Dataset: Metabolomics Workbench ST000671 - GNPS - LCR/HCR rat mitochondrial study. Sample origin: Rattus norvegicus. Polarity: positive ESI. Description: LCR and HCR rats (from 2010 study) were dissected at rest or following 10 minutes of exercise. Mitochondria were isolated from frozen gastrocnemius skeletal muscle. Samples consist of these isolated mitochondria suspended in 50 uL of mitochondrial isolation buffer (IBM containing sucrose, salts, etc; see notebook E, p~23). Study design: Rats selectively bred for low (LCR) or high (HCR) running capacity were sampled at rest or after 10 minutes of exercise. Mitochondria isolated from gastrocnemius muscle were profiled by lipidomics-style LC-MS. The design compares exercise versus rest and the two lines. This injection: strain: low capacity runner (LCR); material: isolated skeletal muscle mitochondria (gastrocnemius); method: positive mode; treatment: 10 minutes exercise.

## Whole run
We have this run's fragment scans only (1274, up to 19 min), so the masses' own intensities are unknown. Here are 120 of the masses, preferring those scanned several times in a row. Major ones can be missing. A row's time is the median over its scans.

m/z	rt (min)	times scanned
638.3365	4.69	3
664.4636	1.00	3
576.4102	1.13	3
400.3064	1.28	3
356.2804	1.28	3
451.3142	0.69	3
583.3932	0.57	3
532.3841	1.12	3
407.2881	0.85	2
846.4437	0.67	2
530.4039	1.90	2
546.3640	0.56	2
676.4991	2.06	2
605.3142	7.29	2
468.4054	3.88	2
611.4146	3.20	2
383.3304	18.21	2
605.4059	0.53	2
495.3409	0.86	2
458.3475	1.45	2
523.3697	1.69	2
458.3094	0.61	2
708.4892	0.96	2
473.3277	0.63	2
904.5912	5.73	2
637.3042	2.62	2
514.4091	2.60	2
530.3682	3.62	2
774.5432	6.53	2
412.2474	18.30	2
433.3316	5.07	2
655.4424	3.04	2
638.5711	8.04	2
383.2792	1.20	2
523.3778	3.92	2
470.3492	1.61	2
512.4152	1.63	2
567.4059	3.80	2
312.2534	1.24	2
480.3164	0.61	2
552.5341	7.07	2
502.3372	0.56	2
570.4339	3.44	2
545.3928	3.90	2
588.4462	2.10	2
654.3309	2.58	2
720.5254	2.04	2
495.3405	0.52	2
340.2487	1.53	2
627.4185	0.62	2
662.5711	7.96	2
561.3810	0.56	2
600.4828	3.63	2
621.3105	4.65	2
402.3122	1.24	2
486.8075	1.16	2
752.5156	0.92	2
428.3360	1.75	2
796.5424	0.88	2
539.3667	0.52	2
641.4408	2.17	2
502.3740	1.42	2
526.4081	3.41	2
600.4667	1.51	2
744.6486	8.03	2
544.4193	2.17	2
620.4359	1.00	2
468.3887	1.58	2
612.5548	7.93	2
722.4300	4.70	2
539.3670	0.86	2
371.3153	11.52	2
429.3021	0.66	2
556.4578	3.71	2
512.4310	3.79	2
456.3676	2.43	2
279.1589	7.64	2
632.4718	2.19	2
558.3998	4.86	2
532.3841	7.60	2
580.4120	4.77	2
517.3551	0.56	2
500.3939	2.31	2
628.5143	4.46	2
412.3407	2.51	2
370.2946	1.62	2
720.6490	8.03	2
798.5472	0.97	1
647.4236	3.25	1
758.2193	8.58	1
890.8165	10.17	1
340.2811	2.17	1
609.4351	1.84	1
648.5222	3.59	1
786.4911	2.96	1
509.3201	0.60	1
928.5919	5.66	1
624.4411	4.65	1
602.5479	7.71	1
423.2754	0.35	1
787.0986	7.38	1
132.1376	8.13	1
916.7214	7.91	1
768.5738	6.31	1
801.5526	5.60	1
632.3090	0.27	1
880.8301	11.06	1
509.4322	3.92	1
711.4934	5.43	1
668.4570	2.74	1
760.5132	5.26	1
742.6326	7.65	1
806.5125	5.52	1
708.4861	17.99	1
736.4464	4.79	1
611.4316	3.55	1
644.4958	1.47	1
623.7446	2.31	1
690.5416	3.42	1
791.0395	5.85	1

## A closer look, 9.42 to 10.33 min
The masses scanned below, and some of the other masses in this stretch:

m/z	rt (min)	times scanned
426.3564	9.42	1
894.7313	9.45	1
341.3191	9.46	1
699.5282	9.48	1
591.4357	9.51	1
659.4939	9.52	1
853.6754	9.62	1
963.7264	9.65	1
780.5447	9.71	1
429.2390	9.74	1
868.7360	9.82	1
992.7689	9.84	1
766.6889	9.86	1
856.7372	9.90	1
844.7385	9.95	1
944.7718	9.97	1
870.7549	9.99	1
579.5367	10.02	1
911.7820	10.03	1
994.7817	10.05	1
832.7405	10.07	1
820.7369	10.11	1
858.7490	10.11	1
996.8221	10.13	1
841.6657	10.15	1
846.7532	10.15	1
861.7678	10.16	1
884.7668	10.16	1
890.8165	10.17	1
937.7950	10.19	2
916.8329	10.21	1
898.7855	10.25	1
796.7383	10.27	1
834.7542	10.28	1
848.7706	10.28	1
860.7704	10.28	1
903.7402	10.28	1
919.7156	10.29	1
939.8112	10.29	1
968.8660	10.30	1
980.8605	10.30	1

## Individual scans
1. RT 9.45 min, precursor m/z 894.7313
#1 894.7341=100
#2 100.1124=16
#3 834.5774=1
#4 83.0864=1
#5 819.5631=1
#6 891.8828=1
Fragments with one fitting formula: 100.1124 C6H14N+, 83.0864 C6H11+. No confident formula. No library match.

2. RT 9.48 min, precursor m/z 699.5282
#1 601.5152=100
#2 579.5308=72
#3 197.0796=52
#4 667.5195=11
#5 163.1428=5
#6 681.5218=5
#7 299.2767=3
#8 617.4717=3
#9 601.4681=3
Likely inorganic or metal-containing ion. Estimated probability 0.80.

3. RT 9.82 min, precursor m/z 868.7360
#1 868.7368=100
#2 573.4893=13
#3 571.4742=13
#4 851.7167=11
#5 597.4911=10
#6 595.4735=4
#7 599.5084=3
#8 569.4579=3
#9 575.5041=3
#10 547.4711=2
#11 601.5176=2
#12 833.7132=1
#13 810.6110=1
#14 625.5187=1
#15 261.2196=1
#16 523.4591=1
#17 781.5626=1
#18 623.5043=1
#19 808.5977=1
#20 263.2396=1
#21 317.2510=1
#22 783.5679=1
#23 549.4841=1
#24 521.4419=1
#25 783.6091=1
Level 3: TG 52:6 | C55H94O6 | [M+NH4]+.
Peak assignments: 547.4711 C35H63O4+; 569.4579 C37H61O4+; 571.4742 C37H63O4+; 573.4893 C37H65O4+; 575.5041 C37H67O4+; 595.4735 C39H63O4+; 597.4911 C39H65O4+; 601.5176 C39H69O4+; 623.5043 C41H67O4+; 625.5187 C41H69O4+; 851.7167 C55H95O6+ loss of NH3; 868.7368 precursor

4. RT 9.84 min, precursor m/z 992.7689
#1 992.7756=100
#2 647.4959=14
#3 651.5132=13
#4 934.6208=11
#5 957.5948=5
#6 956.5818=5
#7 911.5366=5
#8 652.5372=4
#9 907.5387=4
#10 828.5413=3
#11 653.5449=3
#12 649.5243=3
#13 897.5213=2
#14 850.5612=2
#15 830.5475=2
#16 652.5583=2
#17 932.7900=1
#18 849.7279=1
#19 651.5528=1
Ion formula probably C65H102NO6+.

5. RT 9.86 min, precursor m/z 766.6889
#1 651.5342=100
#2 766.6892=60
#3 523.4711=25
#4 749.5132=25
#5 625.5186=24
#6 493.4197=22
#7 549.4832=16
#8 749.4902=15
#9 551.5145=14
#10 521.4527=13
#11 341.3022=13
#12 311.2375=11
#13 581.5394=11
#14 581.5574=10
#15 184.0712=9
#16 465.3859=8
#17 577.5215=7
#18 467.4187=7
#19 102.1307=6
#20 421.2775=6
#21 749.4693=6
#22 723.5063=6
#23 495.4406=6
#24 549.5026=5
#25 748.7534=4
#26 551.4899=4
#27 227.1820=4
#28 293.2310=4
Ion formula C47H92NO6+; adduct and structure open. A better scan would help confirm this.

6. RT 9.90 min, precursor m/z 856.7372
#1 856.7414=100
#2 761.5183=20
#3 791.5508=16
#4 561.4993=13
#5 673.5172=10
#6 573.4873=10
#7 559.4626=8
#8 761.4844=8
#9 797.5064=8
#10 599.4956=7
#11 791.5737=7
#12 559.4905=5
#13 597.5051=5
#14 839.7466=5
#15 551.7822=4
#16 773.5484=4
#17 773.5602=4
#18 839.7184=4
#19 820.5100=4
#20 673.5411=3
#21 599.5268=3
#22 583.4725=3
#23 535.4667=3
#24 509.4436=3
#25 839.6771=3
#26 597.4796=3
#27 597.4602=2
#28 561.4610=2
Ion formula probably C54H98NO6+.

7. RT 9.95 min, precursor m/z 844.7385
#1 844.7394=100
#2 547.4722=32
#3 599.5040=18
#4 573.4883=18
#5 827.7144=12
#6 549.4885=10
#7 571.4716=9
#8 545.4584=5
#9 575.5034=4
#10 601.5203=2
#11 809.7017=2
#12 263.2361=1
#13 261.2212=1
triacylglycerol; TG 50:4; C53H94O6; [M+NH4]+.
Peak assignments: 545.4584 C35H61O4+; 547.4722 C35H63O4+; 549.4885 C35H65O4+; 571.4716 C37H63O4+; 573.4883 C37H65O4+; 575.5034 C37H67O4+; 599.5040 C39H67O4+; 601.5203 C39H69O4+; 809.7017 C53H93O5+ loss of H2O + NH3; 827.7144 C53H95O6+ loss of NH3; 844.7394 precursor

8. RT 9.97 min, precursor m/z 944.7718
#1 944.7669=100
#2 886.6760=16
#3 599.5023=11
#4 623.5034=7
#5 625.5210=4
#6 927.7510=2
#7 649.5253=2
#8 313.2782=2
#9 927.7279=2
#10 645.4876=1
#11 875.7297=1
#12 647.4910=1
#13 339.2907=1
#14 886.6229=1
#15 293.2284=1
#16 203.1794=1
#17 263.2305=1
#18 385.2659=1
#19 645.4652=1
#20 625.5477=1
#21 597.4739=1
triacylglycerol; TG 58:10; C61H98O6; [M+NH4]+.
Peak assignments: 203.1794 C15H23+; 313.2782 C22H35N+•; 339.2907 C21H39O3+; 599.5023 C39H67O4+; 623.5034 C41H67O4+; 625.5210 C41H69O4+; 645.4876 C43H65O4+; 649.5253 C39H71NO6+•; 944.7669 precursor

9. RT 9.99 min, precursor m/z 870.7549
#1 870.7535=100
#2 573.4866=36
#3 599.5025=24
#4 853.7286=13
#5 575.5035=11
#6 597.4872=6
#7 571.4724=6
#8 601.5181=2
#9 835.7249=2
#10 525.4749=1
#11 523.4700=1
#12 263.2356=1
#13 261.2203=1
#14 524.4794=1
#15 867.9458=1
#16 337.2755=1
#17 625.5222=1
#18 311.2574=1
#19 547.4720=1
triacylglycerol; TG 52:5; C55H96O6; [M+NH4]+. Only the total of carbons and double bonds is known.
Peak assignments: 571.4724 C37H63O4+; 573.4866 C37H65O4+; 575.5035 C37H67O4+; 597.4872 C39H65O4+; 599.5025 C39H67O4+; 601.5181 C39H69O4+; 853.7286 C55H97O6+ loss of NH3; 870.7535 precursor

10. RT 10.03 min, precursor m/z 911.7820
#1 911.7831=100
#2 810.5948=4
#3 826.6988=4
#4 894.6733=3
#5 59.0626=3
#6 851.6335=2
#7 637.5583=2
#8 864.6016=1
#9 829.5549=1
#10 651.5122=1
Ion formula C57H103N2O6+; adduct and structure open. This ion alone may not settle the call.

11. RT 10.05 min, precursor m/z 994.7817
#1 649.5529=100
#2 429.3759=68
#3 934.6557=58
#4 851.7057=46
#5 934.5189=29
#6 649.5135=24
Ion formula probably C65H104NO6+. A better scan would help confirm this.

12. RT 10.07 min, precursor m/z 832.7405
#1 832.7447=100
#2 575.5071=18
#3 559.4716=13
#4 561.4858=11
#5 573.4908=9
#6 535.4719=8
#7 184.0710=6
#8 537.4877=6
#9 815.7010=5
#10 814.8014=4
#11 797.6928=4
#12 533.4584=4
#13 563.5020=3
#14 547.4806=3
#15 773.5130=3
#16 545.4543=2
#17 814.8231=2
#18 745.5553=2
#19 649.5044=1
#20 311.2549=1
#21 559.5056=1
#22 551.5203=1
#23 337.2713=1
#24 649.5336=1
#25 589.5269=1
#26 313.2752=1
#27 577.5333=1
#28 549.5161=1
Formula only (level 4): ion C52H98NO6+; adduct uncertain.
Peak assignments: 313.2752 C19H37O3+; 533.4584 C34H61O4+; 535.4719 C34H63O4+; 537.4877 C34H65O4+; 545.4543 C35H61O4+; 559.4716 C36H63O4+; 561.4858 C36H65O4+; 563.5020 C36H67O4+; 573.4908 C37H65O4+; 575.5071 C37H67O4+; 832.7447 precursor

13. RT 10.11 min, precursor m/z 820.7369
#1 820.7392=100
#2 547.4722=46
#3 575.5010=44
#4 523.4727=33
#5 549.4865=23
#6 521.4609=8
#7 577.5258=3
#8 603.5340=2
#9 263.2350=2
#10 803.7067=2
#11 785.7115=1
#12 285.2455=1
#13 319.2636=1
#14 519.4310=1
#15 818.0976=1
triacylglycerol; TG 48:2; C51H94O6; [M+NH4]+.
Peak assignments: 523.4727 C33H63O4+; 547.4722 C35H63O4+; 549.4865 C35H65O4+; 575.5010 C37H67O4+; 603.5340 C39H71O4+; 820.7392 precursor

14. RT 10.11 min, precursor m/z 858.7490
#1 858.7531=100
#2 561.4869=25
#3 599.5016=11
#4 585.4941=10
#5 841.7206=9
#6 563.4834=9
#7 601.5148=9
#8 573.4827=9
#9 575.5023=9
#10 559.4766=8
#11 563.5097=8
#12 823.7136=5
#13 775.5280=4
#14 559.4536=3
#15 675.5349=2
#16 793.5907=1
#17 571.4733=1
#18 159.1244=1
Ion formula probably C54H100NO6+. A better scan would help confirm this. Estimated probability 0.68.
Peak assignments: 561.4869 C36H65O4+; 571.4733 C37H63O4+; 575.5023 C37H67O4+; 599.5016 C39H67O4+; 823.7136 C54H95O5+ loss of H2O + NH3; 858.7531 precursor

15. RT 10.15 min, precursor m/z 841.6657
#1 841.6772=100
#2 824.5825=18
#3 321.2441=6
Comes out with scan 13, and together they fit one molecule, C51H94O6, as [M+NH4]+ there and [M+K]+ here. That would make the ion C51H94KO6+.

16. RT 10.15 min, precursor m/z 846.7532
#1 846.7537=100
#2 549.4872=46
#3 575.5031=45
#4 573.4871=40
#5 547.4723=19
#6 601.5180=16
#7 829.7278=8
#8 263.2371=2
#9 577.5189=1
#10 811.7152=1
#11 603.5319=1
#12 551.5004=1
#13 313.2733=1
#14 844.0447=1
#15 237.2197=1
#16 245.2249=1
Lipid: TG 50:3 (C53H96O6, [M+NH4]+).
Peak assignments: 547.4723 C35H63O4+; 549.4872 C35H65O4+; 573.4871 C37H65O4+; 575.5031 C37H67O4+; 601.5180 C39H69O4+; 829.7278 C53H97O6+ loss of NH3; 846.7537 precursor

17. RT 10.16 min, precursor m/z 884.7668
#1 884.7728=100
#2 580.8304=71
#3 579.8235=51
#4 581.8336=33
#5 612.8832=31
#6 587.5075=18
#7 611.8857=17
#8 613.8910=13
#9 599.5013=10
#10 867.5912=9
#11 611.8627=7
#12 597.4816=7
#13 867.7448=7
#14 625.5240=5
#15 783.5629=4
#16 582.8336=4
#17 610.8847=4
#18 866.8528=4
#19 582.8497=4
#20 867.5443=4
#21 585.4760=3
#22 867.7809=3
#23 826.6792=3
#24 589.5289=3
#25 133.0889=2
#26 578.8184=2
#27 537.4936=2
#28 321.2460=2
[M+NH4]+ of TG 53:5, C56H98O6 (rule-based lipid annotation).
Peak assignments: 599.5013 C39H67O4+; 867.7448 C56H99O6+ loss of NH3; 884.7728 precursor

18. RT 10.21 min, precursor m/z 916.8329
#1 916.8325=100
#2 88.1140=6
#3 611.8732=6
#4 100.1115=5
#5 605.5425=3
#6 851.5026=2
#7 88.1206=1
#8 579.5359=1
Ion formula probably C58H110NO6+.

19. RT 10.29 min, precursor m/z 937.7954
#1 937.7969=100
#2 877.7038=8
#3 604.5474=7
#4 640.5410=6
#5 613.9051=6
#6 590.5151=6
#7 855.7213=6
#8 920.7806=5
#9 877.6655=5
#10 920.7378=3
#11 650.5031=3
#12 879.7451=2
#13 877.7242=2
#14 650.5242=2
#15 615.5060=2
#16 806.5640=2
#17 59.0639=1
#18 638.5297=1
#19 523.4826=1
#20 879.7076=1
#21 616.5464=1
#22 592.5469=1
Ion formula probably C59H105N2O6+. This ion alone may not settle the call. Estimated probability 0.83.
Peak assignments: 523.4826 C32H63N2O3+; 590.5151 C37H68NO4+; 592.5469 C41H70NO+; 604.5474 C42H70NO+; 616.5464 C43H70NO+; 638.5297 C42H70O4+•; 650.5031 C41H66N2O4+•; 877.7242 C57H97O6+ loss of C2H8N2; 879.7451 C57H99O6+ loss of C2H6N2; 937.7969 precursor

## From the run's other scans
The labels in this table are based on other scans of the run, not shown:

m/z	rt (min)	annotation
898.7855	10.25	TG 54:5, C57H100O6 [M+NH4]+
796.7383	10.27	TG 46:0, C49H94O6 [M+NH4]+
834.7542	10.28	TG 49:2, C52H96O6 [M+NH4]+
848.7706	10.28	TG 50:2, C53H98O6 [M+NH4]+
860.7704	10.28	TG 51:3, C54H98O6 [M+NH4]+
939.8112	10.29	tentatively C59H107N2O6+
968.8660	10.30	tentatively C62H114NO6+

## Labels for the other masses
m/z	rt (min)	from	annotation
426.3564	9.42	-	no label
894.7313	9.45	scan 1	no label
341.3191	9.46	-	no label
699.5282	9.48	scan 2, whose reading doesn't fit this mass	no label
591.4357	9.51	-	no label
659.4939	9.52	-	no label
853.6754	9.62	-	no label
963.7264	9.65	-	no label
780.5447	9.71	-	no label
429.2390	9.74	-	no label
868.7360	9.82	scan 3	TG 52:6, C55H94O6 [M+NH4]+
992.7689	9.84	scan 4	tentatively C65H102NO6+
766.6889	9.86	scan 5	probably C47H92NO6+
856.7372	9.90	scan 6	tentatively C54H98NO6+
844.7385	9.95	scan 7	TG 50:4, C53H94O6 [M+NH4]+
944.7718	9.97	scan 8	TG 58:10, C61H98O6 [M+NH4]+
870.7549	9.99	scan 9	TG 52:5, C55H96O6 [M+NH4]+
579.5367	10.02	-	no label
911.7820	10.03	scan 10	probably C57H103N2O6+
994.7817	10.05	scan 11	tentatively C65H104NO6+
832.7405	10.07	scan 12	C52H98NO6+
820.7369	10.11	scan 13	TG 48:2, C51H94O6 [M+NH4]+
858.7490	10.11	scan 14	tentatively C54H100NO6+
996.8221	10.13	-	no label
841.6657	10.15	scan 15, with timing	probably [M+K]+ of the molecule that gives 820.7369 (TG 48:2)
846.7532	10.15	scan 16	TG 50:3, C53H96O6 [M+NH4]+
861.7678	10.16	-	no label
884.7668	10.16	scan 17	TG 53:5, C56H98O6 [M+NH4]+
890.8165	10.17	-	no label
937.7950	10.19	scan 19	tentatively C59H105N2O6+
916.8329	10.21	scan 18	tentatively C58H110NO6+
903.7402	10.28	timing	probably [M+Na]+ of the molecule that gives 898.7855 (TG 54:5)
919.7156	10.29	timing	probably [M+K]+ of the molecule that gives 898.7855 (TG 54:5)
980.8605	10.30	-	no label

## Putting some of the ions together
- At 10.11 min, 2 masses probably come from one molecule, TG 48:2 (C51H94O6): 820.7369 [M+NH4]+ and 841.6657 [M+K]+.
- At 10.25 min, 3 masses probably come from one molecule, TG 54:5 (C57H100O6): 898.7855 [M+NH4]+, 903.7402 [M+Na]+ and 919.7156 [M+K]+.